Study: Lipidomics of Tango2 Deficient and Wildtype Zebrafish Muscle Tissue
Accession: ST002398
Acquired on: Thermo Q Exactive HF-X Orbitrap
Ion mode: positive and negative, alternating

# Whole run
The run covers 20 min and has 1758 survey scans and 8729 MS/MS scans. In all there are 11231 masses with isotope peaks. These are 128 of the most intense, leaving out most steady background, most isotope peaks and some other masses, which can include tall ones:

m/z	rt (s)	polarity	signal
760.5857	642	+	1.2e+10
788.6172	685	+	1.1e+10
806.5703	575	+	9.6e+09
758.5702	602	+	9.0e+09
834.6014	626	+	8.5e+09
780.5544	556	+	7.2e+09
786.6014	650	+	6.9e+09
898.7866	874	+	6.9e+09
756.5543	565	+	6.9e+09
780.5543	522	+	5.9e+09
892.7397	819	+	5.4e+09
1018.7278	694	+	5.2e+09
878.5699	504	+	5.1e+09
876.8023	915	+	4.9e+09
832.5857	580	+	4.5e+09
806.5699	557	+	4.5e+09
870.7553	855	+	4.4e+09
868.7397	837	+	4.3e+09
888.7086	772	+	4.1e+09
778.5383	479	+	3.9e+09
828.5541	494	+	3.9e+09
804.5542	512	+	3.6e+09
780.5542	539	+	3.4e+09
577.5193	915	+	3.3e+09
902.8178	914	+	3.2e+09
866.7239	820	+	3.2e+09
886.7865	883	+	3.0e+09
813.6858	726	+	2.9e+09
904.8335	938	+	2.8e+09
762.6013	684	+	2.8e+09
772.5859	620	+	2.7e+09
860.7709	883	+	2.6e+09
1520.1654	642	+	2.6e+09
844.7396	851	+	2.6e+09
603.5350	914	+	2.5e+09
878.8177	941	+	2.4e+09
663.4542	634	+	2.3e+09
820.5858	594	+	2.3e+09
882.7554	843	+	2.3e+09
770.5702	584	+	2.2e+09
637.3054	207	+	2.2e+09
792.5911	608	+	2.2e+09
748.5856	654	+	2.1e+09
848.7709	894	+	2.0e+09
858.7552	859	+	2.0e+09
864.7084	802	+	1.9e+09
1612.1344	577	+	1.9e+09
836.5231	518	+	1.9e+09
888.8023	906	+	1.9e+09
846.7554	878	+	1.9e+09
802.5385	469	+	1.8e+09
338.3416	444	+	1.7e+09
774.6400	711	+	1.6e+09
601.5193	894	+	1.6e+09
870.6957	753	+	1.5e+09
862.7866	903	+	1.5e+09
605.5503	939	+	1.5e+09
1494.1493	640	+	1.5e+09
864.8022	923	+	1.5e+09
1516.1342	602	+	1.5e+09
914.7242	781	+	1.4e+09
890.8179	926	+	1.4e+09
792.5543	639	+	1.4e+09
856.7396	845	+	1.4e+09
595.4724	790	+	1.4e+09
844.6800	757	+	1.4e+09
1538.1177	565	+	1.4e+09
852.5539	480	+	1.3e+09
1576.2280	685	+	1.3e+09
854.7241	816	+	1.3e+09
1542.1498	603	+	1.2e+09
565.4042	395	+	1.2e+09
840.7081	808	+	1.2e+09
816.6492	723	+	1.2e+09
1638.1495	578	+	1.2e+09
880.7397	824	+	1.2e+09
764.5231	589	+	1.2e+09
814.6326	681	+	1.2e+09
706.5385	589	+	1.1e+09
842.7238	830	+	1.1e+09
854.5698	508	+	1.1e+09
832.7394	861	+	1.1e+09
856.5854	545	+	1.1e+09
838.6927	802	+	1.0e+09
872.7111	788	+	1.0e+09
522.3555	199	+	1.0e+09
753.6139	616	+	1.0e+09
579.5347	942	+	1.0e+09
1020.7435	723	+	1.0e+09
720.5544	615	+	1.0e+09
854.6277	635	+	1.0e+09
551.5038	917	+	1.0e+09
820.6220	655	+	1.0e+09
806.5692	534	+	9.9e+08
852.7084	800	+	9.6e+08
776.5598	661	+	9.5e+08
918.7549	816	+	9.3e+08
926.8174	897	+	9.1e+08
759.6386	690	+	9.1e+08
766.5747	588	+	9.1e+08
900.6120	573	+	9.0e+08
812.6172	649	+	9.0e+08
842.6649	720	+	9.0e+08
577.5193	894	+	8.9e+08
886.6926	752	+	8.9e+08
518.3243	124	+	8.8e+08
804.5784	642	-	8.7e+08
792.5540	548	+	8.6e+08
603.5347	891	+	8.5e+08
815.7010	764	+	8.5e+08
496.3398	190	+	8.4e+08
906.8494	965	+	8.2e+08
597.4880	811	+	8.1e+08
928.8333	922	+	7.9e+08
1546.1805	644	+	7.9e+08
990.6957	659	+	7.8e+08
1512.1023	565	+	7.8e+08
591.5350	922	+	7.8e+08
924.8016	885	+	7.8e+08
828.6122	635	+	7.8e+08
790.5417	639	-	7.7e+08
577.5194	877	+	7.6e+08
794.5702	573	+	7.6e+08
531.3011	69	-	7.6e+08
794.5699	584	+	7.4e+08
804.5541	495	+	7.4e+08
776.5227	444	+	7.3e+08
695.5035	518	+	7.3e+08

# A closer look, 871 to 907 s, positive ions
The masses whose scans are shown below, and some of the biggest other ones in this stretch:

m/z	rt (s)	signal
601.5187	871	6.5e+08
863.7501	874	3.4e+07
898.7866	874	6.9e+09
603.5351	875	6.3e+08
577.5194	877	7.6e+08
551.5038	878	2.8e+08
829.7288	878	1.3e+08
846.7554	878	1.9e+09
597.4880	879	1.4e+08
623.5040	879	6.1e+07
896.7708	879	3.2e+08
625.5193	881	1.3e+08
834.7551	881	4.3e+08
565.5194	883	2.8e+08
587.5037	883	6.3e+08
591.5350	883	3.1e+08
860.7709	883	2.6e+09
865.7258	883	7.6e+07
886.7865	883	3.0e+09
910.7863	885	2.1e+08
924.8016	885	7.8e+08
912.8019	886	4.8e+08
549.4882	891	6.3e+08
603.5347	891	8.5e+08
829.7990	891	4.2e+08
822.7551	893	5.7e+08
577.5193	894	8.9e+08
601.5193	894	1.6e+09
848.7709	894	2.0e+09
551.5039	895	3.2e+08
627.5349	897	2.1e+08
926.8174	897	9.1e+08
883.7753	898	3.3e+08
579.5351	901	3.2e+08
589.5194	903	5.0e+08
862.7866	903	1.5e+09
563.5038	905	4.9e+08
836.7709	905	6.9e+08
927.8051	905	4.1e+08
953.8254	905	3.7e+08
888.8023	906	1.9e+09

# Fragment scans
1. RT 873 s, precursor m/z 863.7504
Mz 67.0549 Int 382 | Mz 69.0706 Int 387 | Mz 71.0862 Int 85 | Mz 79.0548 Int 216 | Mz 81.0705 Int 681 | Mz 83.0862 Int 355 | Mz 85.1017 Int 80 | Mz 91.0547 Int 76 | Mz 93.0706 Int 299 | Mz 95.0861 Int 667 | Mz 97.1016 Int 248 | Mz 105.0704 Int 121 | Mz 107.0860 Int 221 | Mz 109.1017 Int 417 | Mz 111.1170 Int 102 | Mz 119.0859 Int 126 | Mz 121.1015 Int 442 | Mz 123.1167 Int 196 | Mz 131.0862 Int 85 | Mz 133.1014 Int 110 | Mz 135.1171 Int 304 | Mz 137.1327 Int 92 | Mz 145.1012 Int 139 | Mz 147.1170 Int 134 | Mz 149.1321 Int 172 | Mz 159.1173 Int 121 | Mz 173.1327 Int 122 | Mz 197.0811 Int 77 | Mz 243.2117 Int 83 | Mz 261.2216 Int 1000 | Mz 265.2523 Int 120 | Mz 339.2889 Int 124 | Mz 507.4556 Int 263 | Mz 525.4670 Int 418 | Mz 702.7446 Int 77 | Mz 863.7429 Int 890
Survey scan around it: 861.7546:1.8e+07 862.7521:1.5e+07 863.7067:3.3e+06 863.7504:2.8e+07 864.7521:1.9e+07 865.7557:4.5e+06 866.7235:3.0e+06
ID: By mass alone: 173.1327 C13H17+, 159.1173 C12H15+, 147.1170 C11H15+, 145.1012 C11H13+, 137.1327 C10H17+, 135.1171 C10H15+, 133.1014 C10H13+, 131.0862 C10H11+, 121.1015 C9H13+, 119.0859 C9H11+, 111.1170 C8H15+, 109.1017 C8H13+, 107.0860 C8H11+, 105.0704 C8H9+, 97.1016 C7H13+, 95.0861 C7H11+, 93.0706 C7H9+, 91.0547 C7H7+, 85.1017 C6H13+, 83.0862 C6H11+, 81.0705 C6H9+, 79.0548 C6H7+, 71.0862 C5H11+, 69.0706 C5H9+, 67.0549 C5H7+. No formula scored well. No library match.

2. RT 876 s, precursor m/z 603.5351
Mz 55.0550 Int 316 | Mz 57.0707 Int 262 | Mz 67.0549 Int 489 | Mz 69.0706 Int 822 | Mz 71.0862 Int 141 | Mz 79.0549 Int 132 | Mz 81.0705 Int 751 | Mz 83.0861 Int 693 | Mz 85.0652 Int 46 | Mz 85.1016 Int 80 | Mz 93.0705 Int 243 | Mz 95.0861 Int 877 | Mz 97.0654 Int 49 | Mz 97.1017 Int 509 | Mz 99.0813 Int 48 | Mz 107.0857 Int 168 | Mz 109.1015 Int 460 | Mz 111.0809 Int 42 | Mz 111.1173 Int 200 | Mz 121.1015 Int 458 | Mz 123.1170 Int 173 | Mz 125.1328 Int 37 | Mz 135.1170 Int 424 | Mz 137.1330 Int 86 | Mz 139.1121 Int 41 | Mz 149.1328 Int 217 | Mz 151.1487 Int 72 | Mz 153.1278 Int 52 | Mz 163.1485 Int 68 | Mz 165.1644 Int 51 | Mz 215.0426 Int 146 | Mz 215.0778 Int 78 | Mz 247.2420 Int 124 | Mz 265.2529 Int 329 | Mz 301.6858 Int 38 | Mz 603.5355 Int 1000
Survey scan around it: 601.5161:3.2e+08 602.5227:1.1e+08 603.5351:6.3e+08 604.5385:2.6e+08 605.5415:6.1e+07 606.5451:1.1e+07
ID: Ion formula C39H71O4+; adduct and structure open. Likely class: Glycerolipids.
Annotated peaks:
  55.0550: C4H7+
  57.0707: C4H9+
  67.0549: C5H7+
  69.0706: C5H9+
  71.0862: C5H11+
  79.0549: C6H7+
  81.0705: C6H9+
  83.0861: C6H11+
  85.0652: C5H9O+
  85.1016: C6H13+
  93.0705: C7H9+
  95.0861: C7H11+
  97.0654: C6H9O+
  97.1017: C7H13+
  99.0813: C6H11O+
  107.0857: C8H11+
  109.1015: C8H13+
  111.0809: C7H11O+
  111.1173: C8H15+
  121.1015: C9H13+
  123.1170: C9H15+
  125.1328: C9H17+
  135.1170: C10H15+
  137.1330: C10H17+
  139.1121: C9H15O+
  149.1328: C11H17+
  151.1487: C11H19+
  153.1278: C10H17O+
  163.1485: C12H19+
  165.1644: C12H21+
  265.2529: C18H33O+
  603.5355: precursor

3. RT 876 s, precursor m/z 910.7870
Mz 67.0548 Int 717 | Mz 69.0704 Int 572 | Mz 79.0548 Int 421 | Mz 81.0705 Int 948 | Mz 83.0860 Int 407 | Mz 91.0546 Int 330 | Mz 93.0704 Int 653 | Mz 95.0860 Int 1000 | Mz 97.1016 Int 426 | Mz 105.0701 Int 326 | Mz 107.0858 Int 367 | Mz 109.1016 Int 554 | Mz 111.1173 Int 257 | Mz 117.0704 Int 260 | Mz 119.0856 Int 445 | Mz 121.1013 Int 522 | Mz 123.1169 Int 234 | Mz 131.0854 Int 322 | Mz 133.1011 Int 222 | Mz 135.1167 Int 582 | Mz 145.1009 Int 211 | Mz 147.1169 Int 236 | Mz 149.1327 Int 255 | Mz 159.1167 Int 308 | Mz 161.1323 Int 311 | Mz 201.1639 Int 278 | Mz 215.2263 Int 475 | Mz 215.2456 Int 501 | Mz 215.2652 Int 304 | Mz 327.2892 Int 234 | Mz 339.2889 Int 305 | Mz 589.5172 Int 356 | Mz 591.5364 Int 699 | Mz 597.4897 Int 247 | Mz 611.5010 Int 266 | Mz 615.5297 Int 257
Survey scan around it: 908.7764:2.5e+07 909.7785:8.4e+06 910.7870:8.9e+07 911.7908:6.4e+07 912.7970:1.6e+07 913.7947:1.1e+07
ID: Ion formula C58H104NO6+; adduct and structure open. Likely class: Glycerolipids.
Annotated peaks:
  67.0548: C5H7+
  69.0704: C5H9+
  79.0548: C6H7+
  81.0705: C6H9+
  83.0860: C6H11+
  91.0546: C7H7+
  93.0704: C7H9+
  95.0860: C7H11+
  97.1016: C7H13+
  105.0701: C8H9+
  107.0858: C8H11+
  109.1016: C8H13+
  111.1173: C8H15+
  117.0704: C9H9+
  119.0856: C9H11+
  121.1013: C9H13+
  123.1169: C9H15+
  131.0854: C10H11+
  133.1011: C10H13+
  135.1167: C10H15+
  145.1009: C11H13+
  147.1169: C11H15+
  149.1327: C11H17+
  159.1167: C12H15+
  161.1323: C12H17+
  201.1639: C15H21+
  591.5364: C38H71O4+
  597.4897: C39H65O4+

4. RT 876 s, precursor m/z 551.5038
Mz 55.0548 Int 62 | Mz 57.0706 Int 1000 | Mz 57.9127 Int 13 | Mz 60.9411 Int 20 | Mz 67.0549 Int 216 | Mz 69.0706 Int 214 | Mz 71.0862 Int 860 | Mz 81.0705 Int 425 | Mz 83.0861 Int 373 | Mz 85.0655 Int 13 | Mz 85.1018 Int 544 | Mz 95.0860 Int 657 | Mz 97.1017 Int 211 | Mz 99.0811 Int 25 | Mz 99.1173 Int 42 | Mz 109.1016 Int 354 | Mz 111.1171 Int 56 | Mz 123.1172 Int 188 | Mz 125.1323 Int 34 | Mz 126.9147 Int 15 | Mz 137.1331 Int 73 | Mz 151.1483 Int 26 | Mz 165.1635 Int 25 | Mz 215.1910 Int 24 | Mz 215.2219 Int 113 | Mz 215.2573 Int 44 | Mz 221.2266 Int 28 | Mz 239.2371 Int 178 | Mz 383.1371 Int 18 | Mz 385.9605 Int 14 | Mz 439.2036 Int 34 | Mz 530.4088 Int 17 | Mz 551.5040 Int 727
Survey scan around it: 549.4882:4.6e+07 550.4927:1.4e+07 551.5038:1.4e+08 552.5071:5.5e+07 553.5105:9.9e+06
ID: Ion formula C35H67O4+; adduct and structure open. Likely class: Glycerolipids.
Annotated peaks:
  55.0548: C4H7+
  57.0706: C4H9+
  67.0549: C5H7+
  69.0706: C5H9+
  71.0862: C5H11+
  81.0705: C6H9+
  83.0861: C6H11+
  85.1018: C6H13+
  95.0860: C7H11+
  97.1017: C7H13+
  99.1173: C7H15+
  109.1016: C8H13+
  111.1171: C8H15+
  123.1172: C9H15+
  137.1331: C10H17+
  239.2371: C16H31O+
  551.5040: precursor

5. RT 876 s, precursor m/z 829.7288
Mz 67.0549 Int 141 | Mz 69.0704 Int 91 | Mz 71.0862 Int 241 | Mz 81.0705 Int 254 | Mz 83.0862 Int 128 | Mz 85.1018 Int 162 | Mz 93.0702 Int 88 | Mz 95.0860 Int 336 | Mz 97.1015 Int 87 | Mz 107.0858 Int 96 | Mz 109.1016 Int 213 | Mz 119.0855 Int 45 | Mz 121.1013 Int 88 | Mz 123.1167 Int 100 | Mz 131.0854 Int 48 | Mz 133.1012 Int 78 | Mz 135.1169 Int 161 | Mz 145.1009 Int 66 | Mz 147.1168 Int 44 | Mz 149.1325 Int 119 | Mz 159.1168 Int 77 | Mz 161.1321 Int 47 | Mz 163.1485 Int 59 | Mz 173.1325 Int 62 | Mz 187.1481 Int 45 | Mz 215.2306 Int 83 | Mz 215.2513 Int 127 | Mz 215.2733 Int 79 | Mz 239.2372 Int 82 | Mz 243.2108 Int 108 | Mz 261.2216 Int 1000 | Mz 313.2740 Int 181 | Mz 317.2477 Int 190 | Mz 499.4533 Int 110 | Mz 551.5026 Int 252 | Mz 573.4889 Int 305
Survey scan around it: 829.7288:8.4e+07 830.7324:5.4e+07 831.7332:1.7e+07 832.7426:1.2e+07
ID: C53H97O6+; most likely C53H96O6 as [M+H]+. No structure assigned. Likely class: Glycerolipids.
Annotated peaks:
  67.0549: C5H7+
  69.0704: C5H9+
  71.0862: C5H11+
  81.0705: C6H9+
  83.0862: C6H11+
  85.1018: C6H13+
  93.0702: C7H9+
  95.0860: C7H11+
  97.1015: C7H13+
  107.0858: C8H11+
  109.1016: C8H13+
  119.0855: C9H11+
  121.1013: C9H13+
  123.1167: C9H15+
  131.0854: C10H11+
  133.1012: C10H13+
  135.1169: C10H15+
  145.1009: C11H13+
  147.1168: C11H15+
  149.1325: C11H17+
  159.1168: C12H15+
  163.1485: C12H19+
  173.1325: C13H17+
  187.1481: C14H19+
  239.2372: C16H31O+
  243.2108: C18H27+
  261.2216: C18H29O+
  313.2740: C19H37O3+
  317.2477: C21H33O2+
  499.4533: C34H59O2+
  573.4889: C37H65O4+

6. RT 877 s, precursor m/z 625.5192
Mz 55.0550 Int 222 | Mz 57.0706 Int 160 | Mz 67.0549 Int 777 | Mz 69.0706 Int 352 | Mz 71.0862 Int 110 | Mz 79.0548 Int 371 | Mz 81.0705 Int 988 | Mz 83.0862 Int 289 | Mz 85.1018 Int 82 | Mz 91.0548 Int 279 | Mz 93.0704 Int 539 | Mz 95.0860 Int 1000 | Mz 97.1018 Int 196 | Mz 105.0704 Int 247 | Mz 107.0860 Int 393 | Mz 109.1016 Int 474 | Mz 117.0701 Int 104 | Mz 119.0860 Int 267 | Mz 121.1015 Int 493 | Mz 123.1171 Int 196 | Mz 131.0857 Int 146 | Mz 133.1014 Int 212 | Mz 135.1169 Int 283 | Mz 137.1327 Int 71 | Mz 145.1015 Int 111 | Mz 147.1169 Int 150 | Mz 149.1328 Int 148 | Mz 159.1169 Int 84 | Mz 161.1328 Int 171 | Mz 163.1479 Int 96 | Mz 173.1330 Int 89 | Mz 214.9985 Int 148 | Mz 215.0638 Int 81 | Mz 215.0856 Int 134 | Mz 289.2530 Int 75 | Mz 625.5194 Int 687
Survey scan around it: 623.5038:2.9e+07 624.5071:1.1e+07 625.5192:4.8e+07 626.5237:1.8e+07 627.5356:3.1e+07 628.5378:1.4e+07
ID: Ion formula C39H70NaO4+; adduct and structure open. Another ion of the same compound would help confirm this.
Annotated peaks:
  55.0550: C4H7+
  57.0706: C4H9+
  67.0549: C5H7+
  69.0706: C5H9+
  71.0862: C5H11+
  79.0548: C6H7+
  81.0705: C6H9+
  83.0862: C6H11+
  85.1018: C6H13+
  91.0548: C7H7+
  93.0704: C7H9+
  95.0860: C7H11+
  97.1018: C7H13+
  105.0704: C8H9+
  107.0860: C8H11+
  109.1016: C8H13+
  117.0701: C9H9+
  119.0860: C9H11+
  121.1015: C9H13+
  123.1171: C9H15+
  131.0857: C10H11+
  133.1014: C10H13+
  135.1169: C10H15+
  137.1327: C10H17+
  145.1015: C11H13+
  147.1169: C11H15+
  149.1328: C11H17+
  159.1169: C12H15+
  161.1328: C12H17+
  163.1479: C12H19+
  173.1330: C13H17+
  289.2530: C20H33O+
  625.5194: precursor

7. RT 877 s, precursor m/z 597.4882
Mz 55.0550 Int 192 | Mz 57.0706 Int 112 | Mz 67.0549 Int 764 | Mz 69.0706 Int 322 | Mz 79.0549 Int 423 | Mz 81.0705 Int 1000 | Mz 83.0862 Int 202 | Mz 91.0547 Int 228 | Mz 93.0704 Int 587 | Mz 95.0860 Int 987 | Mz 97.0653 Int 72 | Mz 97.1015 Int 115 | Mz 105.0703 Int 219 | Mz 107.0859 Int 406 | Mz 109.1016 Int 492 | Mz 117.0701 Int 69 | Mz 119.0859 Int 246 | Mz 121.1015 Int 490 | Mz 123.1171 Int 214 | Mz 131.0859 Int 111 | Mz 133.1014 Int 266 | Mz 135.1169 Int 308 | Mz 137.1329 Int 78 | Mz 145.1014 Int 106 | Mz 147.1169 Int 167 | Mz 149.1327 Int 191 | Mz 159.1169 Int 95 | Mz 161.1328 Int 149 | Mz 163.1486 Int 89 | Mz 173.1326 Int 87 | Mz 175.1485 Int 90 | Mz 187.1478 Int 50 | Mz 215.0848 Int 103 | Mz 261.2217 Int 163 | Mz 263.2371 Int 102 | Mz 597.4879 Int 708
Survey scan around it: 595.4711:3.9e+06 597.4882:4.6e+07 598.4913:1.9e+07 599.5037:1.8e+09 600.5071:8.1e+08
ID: Tentative composition C39H65O4+.
Annotated peaks:
  55.0550: C4H7+
  57.0706: C4H9+
  67.0549: C5H7+
  69.0706: C5H9+
  79.0549: C6H7+
  81.0705: C6H9+
  83.0862: C6H11+
  91.0547: C7H7+
  93.0704: C7H9+
  95.0860: C7H11+
  97.0653: C6H9O+
  97.1015: C7H13+
  105.0703: C8H9+
  107.0859: C8H11+
  109.1016: C8H13+
  117.0701: C9H9+
  119.0859: C9H11+
  121.1015: C9H13+
  123.1171: C9H15+
  131.0859: C10H11+
  133.1014: C10H13+
  135.1169: C10H15+
  137.1329: C10H17+
  145.1014: C11H13+
  147.1169: C11H15+
  149.1327: C11H17+
  159.1169: C12H15+
  161.1328: C12H17+
  163.1486: C12H19+
  173.1326: C13H17+
  175.1485: C13H19+
  261.2217: C18H29O+
  597.4879: precursor

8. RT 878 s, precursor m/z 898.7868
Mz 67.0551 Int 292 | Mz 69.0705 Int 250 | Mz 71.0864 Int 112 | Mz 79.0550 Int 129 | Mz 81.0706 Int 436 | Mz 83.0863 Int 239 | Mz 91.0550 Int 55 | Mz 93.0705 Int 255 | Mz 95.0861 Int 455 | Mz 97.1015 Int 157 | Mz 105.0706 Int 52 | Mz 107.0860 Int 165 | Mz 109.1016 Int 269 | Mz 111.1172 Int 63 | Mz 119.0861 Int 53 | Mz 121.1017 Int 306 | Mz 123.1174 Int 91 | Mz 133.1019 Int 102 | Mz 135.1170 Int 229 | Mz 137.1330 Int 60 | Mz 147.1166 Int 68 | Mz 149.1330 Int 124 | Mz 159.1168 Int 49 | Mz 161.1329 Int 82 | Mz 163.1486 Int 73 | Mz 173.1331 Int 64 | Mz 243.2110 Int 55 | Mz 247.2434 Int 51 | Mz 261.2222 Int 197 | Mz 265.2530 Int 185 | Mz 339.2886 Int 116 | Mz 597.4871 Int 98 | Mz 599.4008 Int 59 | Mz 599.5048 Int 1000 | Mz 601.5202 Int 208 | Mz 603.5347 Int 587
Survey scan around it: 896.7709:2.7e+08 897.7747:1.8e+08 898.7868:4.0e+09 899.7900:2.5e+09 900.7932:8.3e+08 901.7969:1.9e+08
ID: Lipid: TG 54:5 (C57H100O6, [M+NH4]+).
Annotated peaks:
  67.0551: C5H7+
  69.0705: C5H9+
  71.0864: C5H11+
  79.0550: C6H7+
  81.0706: C6H9+
  83.0863: C6H11+
  91.0550: C7H7+
  93.0705: C7H9+
  95.0861: C7H11+
  97.1015: C7H13+
  105.0706: C8H9+
  107.0860: C8H11+
  109.1016: C8H13+
  111.1172: C8H15+
  119.0861: C9H11+
  121.1017: C9H13+
  123.1174: C9H15+
  133.1019: C10H13+
  135.1170: C10H15+
  137.1330: C10H17+
  147.1166: C11H15+
  149.1330: C11H17+
  159.1168: C12H15+
  161.1329: C12H17+
  163.1486: C12H19+
  173.1331: C13H17+
  243.2110: C18H27+
  247.2434: C18H31+
  261.2222: C18H29O+
  265.2530: C18H33O+
  599.5048: C39H67O4+
  601.5202: C39H69O4+

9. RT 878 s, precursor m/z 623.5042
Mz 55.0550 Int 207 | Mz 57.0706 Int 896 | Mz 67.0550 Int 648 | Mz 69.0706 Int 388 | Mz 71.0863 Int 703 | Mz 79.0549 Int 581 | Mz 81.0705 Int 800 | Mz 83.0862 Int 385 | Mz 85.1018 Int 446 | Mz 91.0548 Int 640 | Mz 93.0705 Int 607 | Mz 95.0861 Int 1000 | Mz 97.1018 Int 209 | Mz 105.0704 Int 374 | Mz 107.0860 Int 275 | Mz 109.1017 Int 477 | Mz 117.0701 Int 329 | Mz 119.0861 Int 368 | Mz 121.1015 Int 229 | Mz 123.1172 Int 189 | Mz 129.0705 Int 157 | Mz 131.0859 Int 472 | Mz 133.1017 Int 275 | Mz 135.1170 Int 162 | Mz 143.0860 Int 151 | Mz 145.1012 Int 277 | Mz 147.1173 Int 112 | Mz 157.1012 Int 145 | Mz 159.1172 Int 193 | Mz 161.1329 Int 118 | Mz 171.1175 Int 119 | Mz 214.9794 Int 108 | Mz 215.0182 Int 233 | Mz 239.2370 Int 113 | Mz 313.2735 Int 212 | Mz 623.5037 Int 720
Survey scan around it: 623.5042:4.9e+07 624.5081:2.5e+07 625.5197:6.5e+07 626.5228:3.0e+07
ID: Tentative composition C41H67O4+.
Annotated peaks:
  55.0550: C4H7+
  57.0706: C4H9+
  67.0550: C5H7+
  69.0706: C5H9+
  71.0863: C5H11+
  79.0549: C6H7+
  81.0705: C6H9+
  83.0862: C6H11+
  85.1018: C6H13+
  91.0548: C7H7+
  93.0705: C7H9+
  95.0861: C7H11+
  97.1018: C7H13+
  105.0704: C8H9+
  107.0860: C8H11+
  109.1017: C8H13+
  117.0701: C9H9+
  119.0861: C9H11+
  121.1015: C9H13+
  123.1172: C9H15+
  129.0705: C10H9+
  131.0859: C10H11+
  133.1017: C10H13+
  135.1170: C10H15+
  143.0860: C11H11+
  145.1012: C11H13+
  147.1173: C11H15+
  157.1012: C12H13+
  159.1172: C12H15+
  161.1329: C12H17+
  171.1175: C13H15+
  623.5037: precursor

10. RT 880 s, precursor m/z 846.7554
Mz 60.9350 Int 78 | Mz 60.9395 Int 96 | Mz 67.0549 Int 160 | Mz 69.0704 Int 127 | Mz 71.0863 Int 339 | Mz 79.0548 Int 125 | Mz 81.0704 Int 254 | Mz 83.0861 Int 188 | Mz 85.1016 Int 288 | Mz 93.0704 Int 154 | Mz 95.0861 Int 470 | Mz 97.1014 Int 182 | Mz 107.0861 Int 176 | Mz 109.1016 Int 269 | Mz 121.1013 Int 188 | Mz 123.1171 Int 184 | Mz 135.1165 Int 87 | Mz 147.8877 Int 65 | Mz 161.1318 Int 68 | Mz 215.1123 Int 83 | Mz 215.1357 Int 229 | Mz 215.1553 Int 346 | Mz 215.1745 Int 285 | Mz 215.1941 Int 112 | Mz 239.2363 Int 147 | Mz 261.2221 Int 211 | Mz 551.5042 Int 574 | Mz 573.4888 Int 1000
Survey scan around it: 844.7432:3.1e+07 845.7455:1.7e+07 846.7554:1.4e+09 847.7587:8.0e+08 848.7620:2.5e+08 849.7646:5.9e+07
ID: Elutes with scan 5, and together they fit one molecule, C53H96O6, as [M+H]+ there and [M+NH4]+ here. Lipid: TG 50:3 (C53H96O6, [M+NH4]+).
Annotated peaks:
  67.0549: C5H7+
  69.0704: C5H9+
  71.0863: C5H11+
  79.0548: C6H7+
  81.0704: C6H9+
  83.0861: C6H11+
  85.1016: C6H13+
  93.0704: C7H9+
  95.0861: C7H11+
  97.1014: C7H13+
  107.0861: C8H11+
  109.1016: C8H13+
  121.1013: C9H13+
  123.1171: C9H15+
  135.1165: C10H15+
  261.2221: C18H29O+
  551.5042: C35H67O4+
  573.4888: C37H65O4+

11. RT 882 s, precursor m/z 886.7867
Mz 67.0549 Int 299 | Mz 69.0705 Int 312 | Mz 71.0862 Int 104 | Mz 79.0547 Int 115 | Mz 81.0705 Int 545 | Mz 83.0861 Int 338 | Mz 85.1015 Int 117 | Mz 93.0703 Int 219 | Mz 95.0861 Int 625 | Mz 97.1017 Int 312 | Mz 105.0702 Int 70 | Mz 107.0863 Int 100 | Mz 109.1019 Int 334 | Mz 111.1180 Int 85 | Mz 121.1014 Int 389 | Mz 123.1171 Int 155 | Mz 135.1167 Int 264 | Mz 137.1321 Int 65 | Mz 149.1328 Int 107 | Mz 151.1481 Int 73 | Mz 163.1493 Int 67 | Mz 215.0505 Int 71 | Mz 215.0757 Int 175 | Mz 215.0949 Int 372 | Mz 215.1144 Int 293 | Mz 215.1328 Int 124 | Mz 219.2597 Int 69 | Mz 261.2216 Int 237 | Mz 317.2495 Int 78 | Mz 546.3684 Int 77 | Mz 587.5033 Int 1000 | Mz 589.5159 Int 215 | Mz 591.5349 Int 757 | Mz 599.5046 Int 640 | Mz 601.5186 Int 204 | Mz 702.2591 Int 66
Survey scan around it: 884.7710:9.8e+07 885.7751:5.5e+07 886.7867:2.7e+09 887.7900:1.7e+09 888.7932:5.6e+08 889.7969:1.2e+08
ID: Ion formula C56H104NO6+; adduct and structure open. Likely class: Glycerolipids.
Annotated peaks:
  67.0549: C5H7+
  69.0705: C5H9+
  71.0862: C5H11+
  79.0547: C6H7+
  81.0705: C6H9+
  83.0861: C6H11+
  85.1015: C6H13+
  93.0703: C7H9+
  95.0861: C7H11+
  97.1017: C7H13+
  105.0702: C8H9+
  107.0863: C8H11+
  109.1019: C8H13+
  111.1180: C8H15+
  121.1014: C9H13+
  123.1171: C9H15+
  135.1167: C10H15+
  137.1321: C10H17+
  149.1328: C11H17+
  151.1481: C11H19+
  163.1493: C12H19+
  215.0949: C13H13NO2+•
  261.2216: C18H29O+
  317.2495: C21H33O2+
  599.5046: C39H67O4+

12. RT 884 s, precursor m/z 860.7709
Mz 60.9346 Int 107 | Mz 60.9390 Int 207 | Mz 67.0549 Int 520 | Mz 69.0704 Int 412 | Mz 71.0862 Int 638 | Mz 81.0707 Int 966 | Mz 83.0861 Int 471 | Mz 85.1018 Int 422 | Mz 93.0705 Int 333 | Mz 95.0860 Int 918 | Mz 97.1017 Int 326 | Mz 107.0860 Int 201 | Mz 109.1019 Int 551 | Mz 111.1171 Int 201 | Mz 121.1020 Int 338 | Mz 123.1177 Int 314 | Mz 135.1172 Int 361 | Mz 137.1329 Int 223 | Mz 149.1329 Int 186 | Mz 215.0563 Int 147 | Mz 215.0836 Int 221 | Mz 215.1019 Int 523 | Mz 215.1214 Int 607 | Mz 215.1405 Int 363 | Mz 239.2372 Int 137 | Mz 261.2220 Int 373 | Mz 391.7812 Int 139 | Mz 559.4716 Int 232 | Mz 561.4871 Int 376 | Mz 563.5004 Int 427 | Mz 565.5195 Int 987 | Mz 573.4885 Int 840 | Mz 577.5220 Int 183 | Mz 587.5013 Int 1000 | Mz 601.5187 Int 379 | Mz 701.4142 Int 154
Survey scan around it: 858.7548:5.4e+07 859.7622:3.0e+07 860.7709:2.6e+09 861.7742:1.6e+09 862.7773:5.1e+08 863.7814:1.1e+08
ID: Lipid: TG 51:3 (C54H98O6, [M+NH4]+).
Annotated peaks:
  67.0549: C5H7+
  69.0704: C5H9+
  71.0862: C5H11+
  81.0707: C6H9+
  83.0861: C6H11+
  85.1018: C6H13+
  93.0705: C7H9+
  95.0860: C7H11+
  97.1017: C7H13+
  107.0860: C8H11+
  109.1019: C8H13+
  111.1171: C8H15+
  121.1020: C9H13+
  123.1177: C9H15+
  135.1172: C10H15+
  137.1329: C10H17+
  149.1329: C11H17+
  215.0563: C9H11O6+
  239.2372: C16H31O+
  261.2220: C18H29O+
  565.5195: C36H69O4+
  573.4885: C37H65O4+
  577.5220: C37H69O4+

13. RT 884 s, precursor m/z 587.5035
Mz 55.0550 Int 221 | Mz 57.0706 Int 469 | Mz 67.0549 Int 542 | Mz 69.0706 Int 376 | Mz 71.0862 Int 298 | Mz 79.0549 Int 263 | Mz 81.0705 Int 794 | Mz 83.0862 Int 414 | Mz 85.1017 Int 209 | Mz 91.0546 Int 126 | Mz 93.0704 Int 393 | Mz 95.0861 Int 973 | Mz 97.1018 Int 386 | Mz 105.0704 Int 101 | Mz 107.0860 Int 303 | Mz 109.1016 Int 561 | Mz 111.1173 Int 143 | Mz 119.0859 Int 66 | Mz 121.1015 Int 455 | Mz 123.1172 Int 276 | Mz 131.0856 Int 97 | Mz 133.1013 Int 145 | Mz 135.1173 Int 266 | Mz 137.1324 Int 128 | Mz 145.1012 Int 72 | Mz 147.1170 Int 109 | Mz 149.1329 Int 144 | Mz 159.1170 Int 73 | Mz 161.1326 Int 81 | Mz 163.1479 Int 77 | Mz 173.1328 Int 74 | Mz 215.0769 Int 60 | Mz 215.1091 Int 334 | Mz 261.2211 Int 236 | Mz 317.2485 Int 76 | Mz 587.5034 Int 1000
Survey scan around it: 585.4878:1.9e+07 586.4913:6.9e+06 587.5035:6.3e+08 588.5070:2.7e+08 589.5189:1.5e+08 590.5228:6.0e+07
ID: Tentative composition C36H68NaO4+. Another ion of the same compound would help confirm this.
Annotated peaks:
  55.0550: C4H7+
  57.0706: C4H9+
  67.0549: C5H7+
  69.0706: C5H9+
  71.0862: C5H11+
  79.0549: C6H7+
  81.0705: C6H9+
  83.0862: C6H11+
  85.1017: C6H13+
  91.0546: C7H7+
  93.0704: C7H9+
  95.0861: C7H11+
  97.1018: C7H13+
  105.0704: C8H9+
  107.0860: C8H11+
  109.1016: C8H13+
  111.1173: C8H15+
  119.0859: C9H11+
  121.1015: C9H13+
  123.1172: C9H15+
  131.0856: C10H11+
  133.1013: C10H13+
  135.1173: C10H15+
  137.1324: C10H17+
  145.1012: C11H13+
  147.1170: C11H15+
  149.1329: C11H17+
  159.1170: C12H15+
  161.1326: C12H17+
  163.1479: C12H19+
  173.1328: C13H17+
  317.2485: C21H33O2+
  587.5034: precursor

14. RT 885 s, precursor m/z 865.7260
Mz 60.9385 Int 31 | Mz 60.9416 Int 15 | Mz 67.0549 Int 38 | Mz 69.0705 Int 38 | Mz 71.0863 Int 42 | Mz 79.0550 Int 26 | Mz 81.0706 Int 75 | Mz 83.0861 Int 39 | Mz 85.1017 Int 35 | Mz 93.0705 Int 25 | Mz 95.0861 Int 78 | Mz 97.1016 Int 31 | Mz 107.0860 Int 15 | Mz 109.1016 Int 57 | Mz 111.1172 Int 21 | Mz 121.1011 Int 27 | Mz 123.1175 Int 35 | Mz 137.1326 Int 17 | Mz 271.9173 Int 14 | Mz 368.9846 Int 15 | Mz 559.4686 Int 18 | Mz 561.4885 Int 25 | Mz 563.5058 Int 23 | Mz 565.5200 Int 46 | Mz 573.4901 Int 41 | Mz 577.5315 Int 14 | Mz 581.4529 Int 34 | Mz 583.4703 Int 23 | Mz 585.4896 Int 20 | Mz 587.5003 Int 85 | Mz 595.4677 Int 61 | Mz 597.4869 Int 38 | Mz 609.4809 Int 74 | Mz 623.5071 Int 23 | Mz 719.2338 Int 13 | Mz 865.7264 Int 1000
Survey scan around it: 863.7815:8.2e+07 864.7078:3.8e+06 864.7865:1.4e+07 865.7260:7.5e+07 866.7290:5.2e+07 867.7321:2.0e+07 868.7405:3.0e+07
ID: Appears at about the same time as scan 12, and together they fit one molecule, C54H98O6, as [M+NH4]+ there and [M+Na]+ here. That would make the ion C54H98NaO6+.
Annotated peaks:
  67.0549: C5H7+
  69.0705: C5H9+
  71.0863: C5H11+
  79.0550: C6H7+
  81.0706: C6H9+
  83.0861: C6H11+
  85.1017: C6H13+
  93.0705: C7H9+
  95.0861: C7H11+
  97.1016: C7H13+
  107.0860: C8H11+
  109.1016: C8H13+
  111.1172: C8H15+
  121.1011: C9H13+
  123.1175: C9H15+
  137.1326: C10H17+
  563.5058: C36H67O4+
  583.4703: C36H64NaO4+
  597.4869: C37H66NaO4+
  865.7264: precursor

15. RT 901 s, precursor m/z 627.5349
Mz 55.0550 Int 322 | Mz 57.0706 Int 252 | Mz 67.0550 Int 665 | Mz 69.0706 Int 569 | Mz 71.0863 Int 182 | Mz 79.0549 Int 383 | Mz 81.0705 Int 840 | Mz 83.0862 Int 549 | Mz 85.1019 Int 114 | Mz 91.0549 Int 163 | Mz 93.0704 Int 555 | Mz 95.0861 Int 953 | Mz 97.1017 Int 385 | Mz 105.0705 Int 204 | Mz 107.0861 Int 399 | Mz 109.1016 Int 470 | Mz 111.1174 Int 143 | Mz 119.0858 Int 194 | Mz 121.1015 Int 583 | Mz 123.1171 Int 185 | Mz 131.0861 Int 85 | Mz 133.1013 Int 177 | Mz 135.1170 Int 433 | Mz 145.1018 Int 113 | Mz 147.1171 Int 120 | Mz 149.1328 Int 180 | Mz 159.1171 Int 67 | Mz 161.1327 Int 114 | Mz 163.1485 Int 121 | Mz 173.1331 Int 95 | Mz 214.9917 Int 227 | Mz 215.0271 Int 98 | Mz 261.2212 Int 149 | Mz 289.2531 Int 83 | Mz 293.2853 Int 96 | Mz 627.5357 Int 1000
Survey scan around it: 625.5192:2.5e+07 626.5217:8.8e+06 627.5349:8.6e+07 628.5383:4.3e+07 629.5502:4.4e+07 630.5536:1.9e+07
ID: Tentative composition C41H71O4+. Likely class: Glycerolipids.
Annotated peaks:
  55.0550: C4H7+
  57.0706: C4H9+
  67.0550: C5H7+
  69.0706: C5H9+
  71.0863: C5H11+
  79.0549: C6H7+
  81.0705: C6H9+
  83.0862: C6H11+
  85.1019: C6H13+
  91.0549: C7H7+
  93.0704: C7H9+
  95.0861: C7H11+
  97.1017: C7H13+
  105.0705: C8H9+
  107.0861: C8H11+
  109.1016: C8H13+
  111.1174: C8H15+
  119.0858: C9H11+
  121.1015: C9H13+
  123.1171: C9H15+
  131.0861: C10H11+
  133.1013: C10H13+
  135.1170: C10H15+
  145.1018: C11H13+
  147.1171: C11H15+
  149.1328: C11H17+
  159.1171: C12H15+
  161.1327: C12H17+
  163.1485: C12H19+
  173.1331: C13H17+
  289.2531: C20H33O+
  293.2853: C20H37O+
  627.5357: precursor

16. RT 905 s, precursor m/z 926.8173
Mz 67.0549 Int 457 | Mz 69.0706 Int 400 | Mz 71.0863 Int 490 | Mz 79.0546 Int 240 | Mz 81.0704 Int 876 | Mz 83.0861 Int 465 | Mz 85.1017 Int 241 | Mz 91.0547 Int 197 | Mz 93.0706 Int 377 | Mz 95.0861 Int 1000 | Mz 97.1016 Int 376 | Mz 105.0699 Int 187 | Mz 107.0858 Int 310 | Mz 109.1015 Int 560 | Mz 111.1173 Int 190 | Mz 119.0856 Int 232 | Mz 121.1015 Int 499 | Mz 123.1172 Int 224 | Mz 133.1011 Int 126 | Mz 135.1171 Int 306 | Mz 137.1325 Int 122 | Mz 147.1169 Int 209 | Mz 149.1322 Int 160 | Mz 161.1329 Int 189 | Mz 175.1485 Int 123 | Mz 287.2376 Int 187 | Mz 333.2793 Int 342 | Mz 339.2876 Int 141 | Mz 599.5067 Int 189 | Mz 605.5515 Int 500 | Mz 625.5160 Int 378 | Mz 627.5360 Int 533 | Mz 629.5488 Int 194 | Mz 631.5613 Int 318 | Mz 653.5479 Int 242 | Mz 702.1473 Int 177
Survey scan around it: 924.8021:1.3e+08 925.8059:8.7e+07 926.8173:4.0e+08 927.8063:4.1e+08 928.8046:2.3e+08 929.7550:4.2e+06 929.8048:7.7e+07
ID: Tentative composition C59H108NO6+.
Annotated peaks:
  67.0549: C5H7+
  69.0706: C5H9+
  71.0863: C5H11+
  79.0546: C6H7+
  81.0704: C6H9+
  83.0861: C6H11+
  85.1017: C6H13+
  91.0547: C7H7+
  93.0706: C7H9+
  95.0861: C7H11+
  97.1016: C7H13+
  105.0699: C8H9+
  107.0858: C8H11+
  109.1015: C8H13+
  111.1173: C8H15+
  119.0856: C9H11+
  121.1015: C9H13+
  123.1172: C9H15+
  133.1011: C10H13+
  135.1171: C10H15+
  137.1325: C10H17+
  147.1169: C11H15+
  149.1322: C11H17+
  161.1329: C12H17+
  175.1485: C13H19+
  287.2376: C20H31O+
  333.2793: C22H37O2+
  599.5067: C39H67O4+
  605.5515: C39H73O4+
  627.5360: C41H71O4+

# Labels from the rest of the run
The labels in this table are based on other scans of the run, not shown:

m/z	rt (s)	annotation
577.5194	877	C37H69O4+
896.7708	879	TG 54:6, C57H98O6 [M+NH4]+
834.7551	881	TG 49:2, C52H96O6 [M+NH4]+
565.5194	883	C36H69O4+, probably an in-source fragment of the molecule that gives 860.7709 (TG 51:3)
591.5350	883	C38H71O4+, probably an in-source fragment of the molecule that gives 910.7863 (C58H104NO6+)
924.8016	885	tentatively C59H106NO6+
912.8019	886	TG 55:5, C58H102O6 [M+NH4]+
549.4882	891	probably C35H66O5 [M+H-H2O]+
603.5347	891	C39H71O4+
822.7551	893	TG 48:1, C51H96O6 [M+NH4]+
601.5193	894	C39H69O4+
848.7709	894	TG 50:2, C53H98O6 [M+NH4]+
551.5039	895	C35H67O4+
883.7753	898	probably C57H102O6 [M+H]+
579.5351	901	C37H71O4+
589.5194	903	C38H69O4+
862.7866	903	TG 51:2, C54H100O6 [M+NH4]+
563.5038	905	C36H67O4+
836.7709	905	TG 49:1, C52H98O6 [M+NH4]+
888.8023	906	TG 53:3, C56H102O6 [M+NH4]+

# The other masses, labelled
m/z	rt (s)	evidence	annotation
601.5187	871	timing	probably an in-source fragment of the molecule that gives 898.7866 (TG 54:5)
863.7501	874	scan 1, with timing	probably [M+H-H2O]+ of the molecule that gives 898.7866 (TG 54:5)
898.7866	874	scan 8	TG 54:5, C57H100O6 [M+NH4]+
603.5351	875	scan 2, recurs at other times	C39H71O4+ (perhaps background, or a peak's tail)
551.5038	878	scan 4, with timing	C35H67O4+, probably an in-source fragment of the molecule that gives 846.7554 (TG 50:3)
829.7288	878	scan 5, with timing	probably [M+H]+ of the molecule that gives 846.7554 (TG 50:3)
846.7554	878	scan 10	TG 50:3, C53H96O6 [M+NH4]+
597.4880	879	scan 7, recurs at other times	tentatively C39H65O4+ (perhaps background, or a peak's tail)
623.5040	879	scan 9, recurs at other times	tentatively C41H67O4+ (perhaps background, or a peak's tail)
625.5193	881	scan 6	probably C39H70NaO4+
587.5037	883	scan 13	tentatively C36H68NaO4+
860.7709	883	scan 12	TG 51:3, C54H98O6 [M+NH4]+
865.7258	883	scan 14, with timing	probably [M+Na]+ of the molecule that gives 860.7709 (TG 51:3)
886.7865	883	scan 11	C56H104NO6+
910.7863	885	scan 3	C58H104NO6+
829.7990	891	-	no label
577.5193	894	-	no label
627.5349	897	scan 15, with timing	C41H71O4+, probably an in-source fragment of the molecule that gives 926.8174 (tentatively C59H108NO6+)
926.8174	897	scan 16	tentatively C59H108NO6+
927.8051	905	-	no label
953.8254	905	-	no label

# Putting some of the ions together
- At 874 s, 3 masses probably come from one molecule, TG 54:5 (C57H100O6): 898.7866 [M+NH4]+, 863.7501 [M+H-H2O]+ and 601.5187 fragment.
- At 878 s, 3 masses probably come from one molecule, TG 50:3 (C53H96O6): 846.7554 [M+NH4]+, 829.7288 [M+H]+ and 551.5038 fragment.
- At 883 s, 3 masses probably come from one molecule, TG 51:3 (C54H98O6): 860.7709 [M+NH4]+, 865.7258 [M+Na]+ and 565.5194 fragment.